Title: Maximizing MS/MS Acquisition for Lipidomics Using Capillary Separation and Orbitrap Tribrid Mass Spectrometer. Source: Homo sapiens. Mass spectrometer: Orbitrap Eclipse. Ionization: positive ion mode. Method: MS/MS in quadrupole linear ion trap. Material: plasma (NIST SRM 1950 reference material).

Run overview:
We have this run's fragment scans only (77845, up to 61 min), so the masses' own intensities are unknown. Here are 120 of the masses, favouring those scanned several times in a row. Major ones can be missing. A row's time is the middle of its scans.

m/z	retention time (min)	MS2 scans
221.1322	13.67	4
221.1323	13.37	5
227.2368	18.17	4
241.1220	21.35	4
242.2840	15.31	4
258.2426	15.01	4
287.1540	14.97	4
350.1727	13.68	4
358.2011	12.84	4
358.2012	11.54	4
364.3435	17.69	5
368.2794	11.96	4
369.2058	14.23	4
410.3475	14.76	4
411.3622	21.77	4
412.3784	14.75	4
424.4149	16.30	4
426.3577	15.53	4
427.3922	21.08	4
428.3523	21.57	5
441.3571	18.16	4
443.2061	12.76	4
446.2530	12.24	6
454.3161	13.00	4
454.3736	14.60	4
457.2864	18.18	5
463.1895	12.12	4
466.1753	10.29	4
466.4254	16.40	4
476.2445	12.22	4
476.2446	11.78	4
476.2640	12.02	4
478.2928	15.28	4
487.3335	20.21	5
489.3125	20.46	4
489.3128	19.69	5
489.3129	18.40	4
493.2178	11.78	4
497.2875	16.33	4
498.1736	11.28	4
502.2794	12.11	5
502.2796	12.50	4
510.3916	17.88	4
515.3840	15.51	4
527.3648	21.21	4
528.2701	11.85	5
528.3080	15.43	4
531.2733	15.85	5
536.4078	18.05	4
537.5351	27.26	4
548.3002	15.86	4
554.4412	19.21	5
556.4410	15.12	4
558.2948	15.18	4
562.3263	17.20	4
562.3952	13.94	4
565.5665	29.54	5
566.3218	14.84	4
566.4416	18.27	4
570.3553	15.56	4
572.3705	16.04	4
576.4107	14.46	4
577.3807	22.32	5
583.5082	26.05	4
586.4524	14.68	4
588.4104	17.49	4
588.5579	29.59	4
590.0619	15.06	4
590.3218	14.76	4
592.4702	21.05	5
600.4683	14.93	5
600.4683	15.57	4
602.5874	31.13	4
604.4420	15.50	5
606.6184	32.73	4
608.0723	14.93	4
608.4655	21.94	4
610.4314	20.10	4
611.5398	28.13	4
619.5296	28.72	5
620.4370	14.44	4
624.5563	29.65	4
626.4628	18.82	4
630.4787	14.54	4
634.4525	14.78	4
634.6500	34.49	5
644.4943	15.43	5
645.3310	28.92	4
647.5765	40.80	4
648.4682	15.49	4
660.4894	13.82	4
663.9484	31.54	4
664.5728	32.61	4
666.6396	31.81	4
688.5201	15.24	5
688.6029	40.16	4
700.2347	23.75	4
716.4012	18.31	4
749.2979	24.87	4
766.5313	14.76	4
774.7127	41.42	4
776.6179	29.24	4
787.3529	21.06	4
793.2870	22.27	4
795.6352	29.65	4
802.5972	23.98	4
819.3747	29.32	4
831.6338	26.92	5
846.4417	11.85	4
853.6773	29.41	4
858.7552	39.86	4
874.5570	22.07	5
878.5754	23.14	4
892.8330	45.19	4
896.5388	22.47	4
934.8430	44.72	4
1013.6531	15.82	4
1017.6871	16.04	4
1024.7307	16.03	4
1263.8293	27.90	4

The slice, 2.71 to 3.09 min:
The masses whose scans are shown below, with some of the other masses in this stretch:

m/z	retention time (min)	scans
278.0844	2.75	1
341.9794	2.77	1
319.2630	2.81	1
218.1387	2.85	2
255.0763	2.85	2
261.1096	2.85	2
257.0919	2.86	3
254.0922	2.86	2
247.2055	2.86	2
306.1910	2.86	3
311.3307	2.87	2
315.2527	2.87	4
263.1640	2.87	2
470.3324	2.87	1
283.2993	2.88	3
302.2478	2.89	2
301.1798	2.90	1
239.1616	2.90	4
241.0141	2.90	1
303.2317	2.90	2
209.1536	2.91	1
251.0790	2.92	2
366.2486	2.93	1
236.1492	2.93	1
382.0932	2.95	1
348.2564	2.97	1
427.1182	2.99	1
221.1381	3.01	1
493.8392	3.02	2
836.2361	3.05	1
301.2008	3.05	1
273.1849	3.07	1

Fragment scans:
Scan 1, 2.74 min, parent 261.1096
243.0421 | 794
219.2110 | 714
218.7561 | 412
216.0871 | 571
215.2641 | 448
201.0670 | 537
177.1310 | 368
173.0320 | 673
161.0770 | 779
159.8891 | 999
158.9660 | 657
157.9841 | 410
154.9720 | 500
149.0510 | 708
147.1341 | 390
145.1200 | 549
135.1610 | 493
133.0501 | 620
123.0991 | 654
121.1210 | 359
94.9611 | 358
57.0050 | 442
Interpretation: Losses from the precursor: CH3NO to 216.0871.

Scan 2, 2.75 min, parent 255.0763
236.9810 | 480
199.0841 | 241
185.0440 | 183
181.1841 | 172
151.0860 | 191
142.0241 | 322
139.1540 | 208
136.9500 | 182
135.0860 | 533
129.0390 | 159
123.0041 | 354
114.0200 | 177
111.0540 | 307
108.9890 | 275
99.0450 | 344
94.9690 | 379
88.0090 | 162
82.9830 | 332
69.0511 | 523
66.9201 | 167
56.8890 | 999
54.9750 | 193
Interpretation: Unknown.

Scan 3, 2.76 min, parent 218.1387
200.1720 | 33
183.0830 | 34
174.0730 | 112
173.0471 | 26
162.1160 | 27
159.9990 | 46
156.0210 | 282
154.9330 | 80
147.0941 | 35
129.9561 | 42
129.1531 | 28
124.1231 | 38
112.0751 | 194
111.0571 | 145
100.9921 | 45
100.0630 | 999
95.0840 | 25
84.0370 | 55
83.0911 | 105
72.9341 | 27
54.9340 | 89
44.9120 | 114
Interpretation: Ion formula probably C10H20NO4+. Some main peaks are unassigned, so the spectrum may be mixed.

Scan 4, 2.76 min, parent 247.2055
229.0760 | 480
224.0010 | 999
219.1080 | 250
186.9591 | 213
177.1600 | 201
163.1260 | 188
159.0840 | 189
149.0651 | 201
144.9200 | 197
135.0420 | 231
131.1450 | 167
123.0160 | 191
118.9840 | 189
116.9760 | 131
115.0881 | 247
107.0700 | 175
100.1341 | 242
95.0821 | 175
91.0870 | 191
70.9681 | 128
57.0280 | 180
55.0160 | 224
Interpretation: No annotation.

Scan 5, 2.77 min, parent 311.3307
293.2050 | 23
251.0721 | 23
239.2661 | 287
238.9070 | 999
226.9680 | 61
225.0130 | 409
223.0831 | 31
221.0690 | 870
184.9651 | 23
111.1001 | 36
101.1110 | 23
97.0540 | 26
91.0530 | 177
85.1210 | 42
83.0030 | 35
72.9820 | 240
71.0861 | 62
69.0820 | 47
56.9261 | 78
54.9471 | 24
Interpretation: Reads as siloxane background ion. This scan alone may not settle the call. Estimated probability 0.93.

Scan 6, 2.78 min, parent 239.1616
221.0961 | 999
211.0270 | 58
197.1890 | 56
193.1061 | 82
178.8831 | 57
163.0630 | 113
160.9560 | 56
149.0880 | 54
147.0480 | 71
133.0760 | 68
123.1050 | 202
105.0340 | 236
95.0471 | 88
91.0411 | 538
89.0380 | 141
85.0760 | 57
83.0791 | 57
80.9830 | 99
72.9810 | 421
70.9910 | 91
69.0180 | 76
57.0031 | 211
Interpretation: Unknown.

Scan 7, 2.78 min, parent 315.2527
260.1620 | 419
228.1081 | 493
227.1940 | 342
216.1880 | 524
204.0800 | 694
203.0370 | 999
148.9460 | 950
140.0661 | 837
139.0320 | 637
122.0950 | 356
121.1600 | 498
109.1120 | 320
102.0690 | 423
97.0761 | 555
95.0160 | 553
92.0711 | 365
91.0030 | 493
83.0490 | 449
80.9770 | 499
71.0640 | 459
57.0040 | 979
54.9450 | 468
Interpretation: Ion formula probably C18H35O4+. Some main peaks are unassigned, so the spectrum may be mixed.

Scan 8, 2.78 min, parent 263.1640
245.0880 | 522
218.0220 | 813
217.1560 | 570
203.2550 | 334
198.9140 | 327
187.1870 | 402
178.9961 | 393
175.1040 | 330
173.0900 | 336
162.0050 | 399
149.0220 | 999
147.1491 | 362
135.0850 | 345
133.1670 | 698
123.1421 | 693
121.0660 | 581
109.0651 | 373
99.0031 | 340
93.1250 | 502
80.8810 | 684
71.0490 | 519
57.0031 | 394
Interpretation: Ion formula probably C16H23O3+.

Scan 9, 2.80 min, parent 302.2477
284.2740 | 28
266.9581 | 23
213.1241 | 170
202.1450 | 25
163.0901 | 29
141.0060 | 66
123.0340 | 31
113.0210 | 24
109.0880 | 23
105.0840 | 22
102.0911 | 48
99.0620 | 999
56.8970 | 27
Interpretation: Ion formula probably C20H32NO+. Some main peaks are unassigned, so the spectrum may be mixed.

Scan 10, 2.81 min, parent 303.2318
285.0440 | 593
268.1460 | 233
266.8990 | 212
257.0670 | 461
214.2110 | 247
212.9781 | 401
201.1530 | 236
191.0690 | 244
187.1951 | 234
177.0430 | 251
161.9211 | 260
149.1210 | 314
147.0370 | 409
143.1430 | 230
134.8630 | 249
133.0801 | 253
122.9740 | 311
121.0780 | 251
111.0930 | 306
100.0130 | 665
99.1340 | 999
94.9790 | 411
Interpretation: Ion formula probably C20H31O2+. Some main peaks are unassigned, so the spectrum may be mixed.

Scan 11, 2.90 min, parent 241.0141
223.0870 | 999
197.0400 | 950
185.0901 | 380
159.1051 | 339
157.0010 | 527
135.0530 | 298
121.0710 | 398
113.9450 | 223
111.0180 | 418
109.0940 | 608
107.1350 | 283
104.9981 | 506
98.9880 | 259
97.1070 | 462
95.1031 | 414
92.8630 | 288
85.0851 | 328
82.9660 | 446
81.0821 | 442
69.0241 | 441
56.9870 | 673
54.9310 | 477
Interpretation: Unknown.

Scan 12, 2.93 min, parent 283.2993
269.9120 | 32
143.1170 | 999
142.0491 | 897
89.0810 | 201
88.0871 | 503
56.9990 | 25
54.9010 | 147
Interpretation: No confident match or formula.

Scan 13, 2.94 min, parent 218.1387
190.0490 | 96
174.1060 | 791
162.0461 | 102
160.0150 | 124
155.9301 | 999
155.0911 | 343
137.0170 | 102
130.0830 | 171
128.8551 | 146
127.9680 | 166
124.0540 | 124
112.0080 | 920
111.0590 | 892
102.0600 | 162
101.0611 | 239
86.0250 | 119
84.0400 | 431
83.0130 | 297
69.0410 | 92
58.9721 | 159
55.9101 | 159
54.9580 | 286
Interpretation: Ion formula probably C10H20NO4+. Some main peaks are unassigned, so the spectrum may be mixed.

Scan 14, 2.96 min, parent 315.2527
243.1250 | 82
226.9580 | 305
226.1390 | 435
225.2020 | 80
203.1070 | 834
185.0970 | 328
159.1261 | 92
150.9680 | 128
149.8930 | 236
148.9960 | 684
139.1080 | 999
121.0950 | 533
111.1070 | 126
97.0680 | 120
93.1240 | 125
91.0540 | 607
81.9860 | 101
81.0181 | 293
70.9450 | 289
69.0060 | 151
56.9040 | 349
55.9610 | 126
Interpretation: Ion formula probably C18H35O4+. This spectrum alone may not be enough to confirm it. Some main peaks are unassigned, so the spectrum may be mixed.

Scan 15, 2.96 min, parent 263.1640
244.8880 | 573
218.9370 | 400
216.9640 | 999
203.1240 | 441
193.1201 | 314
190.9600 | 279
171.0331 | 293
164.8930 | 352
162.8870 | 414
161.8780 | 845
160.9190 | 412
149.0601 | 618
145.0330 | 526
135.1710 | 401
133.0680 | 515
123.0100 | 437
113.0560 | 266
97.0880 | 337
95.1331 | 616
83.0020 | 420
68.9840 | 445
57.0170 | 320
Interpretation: Ion formula probably C16H23O3+. Some main peaks are unassigned, so the spectrum may be mixed.

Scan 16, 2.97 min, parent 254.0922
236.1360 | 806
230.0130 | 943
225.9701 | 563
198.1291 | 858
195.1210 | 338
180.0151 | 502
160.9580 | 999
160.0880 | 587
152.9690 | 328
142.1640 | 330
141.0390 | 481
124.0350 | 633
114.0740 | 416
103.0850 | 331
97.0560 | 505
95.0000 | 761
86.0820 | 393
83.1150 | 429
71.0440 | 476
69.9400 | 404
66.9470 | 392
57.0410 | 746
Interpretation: Unknown.

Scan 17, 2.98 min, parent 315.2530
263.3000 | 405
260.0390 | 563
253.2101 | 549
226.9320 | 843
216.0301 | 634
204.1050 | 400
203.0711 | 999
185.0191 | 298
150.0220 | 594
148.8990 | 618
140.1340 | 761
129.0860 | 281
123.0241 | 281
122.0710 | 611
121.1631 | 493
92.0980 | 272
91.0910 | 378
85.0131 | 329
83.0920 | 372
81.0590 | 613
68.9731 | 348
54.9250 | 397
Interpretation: Ion formula probably C18H35O4+. This scan alone may not settle the call. Some main peaks are unassigned, so the spectrum may be mixed.

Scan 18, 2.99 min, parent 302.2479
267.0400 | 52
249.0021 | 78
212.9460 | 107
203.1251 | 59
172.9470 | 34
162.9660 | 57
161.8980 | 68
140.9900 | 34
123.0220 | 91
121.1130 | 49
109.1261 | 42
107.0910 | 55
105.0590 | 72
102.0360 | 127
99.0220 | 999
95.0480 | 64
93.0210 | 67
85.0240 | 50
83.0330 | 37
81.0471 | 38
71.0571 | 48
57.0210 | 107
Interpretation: Ion formula probably C20H32NO+. Estimated probability 0.85.
Fragment ions: 95.0480 C6H7O+
Ranked candidates for C20H31NO [M+H]+: OC(CCN1CCCCC1)(c1ccccc1)C1CCCCC1 (0.06); 3-phenyl-N-undecylprop-2-enamide, CCCCCCCCCCCNC(=O)C=Cc1ccccc1 (0.04); other (0.90)

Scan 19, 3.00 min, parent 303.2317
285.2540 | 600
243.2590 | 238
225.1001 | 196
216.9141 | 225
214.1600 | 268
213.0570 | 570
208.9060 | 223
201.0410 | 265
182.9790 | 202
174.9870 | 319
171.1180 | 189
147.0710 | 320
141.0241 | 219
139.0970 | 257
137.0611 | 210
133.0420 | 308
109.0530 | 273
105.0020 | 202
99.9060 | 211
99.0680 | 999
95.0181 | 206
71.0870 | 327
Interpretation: Ion formula probably C20H31O2+. Some main peaks are unassigned, so the spectrum may be mixed.

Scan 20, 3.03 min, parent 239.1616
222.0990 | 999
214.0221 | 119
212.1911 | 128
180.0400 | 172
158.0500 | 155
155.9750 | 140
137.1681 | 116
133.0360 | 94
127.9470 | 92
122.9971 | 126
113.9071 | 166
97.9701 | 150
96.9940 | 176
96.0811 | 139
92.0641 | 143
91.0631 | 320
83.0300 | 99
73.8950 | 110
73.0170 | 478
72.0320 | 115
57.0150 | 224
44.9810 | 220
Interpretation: Unknown.

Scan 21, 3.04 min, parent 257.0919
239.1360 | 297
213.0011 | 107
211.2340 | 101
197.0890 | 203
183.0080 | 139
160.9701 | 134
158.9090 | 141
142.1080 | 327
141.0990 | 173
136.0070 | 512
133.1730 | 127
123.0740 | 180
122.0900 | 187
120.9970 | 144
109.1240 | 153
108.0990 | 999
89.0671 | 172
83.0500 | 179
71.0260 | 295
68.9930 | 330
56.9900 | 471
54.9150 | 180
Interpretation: Not annotated.

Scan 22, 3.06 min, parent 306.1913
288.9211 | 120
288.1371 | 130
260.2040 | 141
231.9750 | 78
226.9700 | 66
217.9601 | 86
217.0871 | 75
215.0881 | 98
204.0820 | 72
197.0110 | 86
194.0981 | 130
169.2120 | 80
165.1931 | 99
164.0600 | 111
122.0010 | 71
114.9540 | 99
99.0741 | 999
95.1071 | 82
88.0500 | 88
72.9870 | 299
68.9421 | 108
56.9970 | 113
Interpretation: Ion formula probably C14H28NO6+. Another ion of the same compound would help confirm this. Some main peaks are unassigned, so the spectrum may be mixed.

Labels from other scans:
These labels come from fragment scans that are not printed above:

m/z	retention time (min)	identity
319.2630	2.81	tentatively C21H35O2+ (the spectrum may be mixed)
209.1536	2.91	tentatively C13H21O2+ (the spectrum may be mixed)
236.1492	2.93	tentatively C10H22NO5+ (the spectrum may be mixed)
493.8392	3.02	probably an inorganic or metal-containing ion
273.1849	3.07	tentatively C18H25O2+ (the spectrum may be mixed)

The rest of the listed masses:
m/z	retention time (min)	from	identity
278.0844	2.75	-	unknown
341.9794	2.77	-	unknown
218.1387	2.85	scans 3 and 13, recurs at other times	tentatively C10H20NO4+ (the spectrum may be mixed) (perhaps background, or a peak's tail)
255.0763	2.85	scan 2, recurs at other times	unknown (perhaps background, or a peak's tail)
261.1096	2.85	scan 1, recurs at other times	unknown (perhaps background, or a peak's tail)
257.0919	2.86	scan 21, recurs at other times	unknown (perhaps background, or a peak's tail)
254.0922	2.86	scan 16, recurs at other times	unknown (perhaps background, or a peak's tail)
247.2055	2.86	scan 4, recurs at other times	unknown (perhaps background, or a peak's tail)
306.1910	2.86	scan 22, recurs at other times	tentatively C14H28NO6+ (the spectrum may be mixed) (perhaps background, or a peak's tail)
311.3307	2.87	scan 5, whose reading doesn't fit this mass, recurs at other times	unknown (perhaps background, or a peak's tail)
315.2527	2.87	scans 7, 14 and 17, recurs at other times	tentatively C18H35O4+ (the spectrum may be mixed) (perhaps background, or a peak's tail)
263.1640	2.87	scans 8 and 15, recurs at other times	tentatively C16H23O3+ (perhaps background, or a peak's tail)
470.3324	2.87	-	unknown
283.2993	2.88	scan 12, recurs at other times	unknown (perhaps background, or a peak's tail)
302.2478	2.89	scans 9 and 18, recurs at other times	tentatively C20H32NO+ (the spectrum may be mixed) (perhaps background, or a peak's tail)
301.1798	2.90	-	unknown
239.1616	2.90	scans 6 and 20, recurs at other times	unknown (perhaps background, or a peak's tail)
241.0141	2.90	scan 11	unknown
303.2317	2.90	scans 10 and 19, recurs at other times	tentatively C20H31O2+ (the spectrum may be mixed) (perhaps background, or a peak's tail)
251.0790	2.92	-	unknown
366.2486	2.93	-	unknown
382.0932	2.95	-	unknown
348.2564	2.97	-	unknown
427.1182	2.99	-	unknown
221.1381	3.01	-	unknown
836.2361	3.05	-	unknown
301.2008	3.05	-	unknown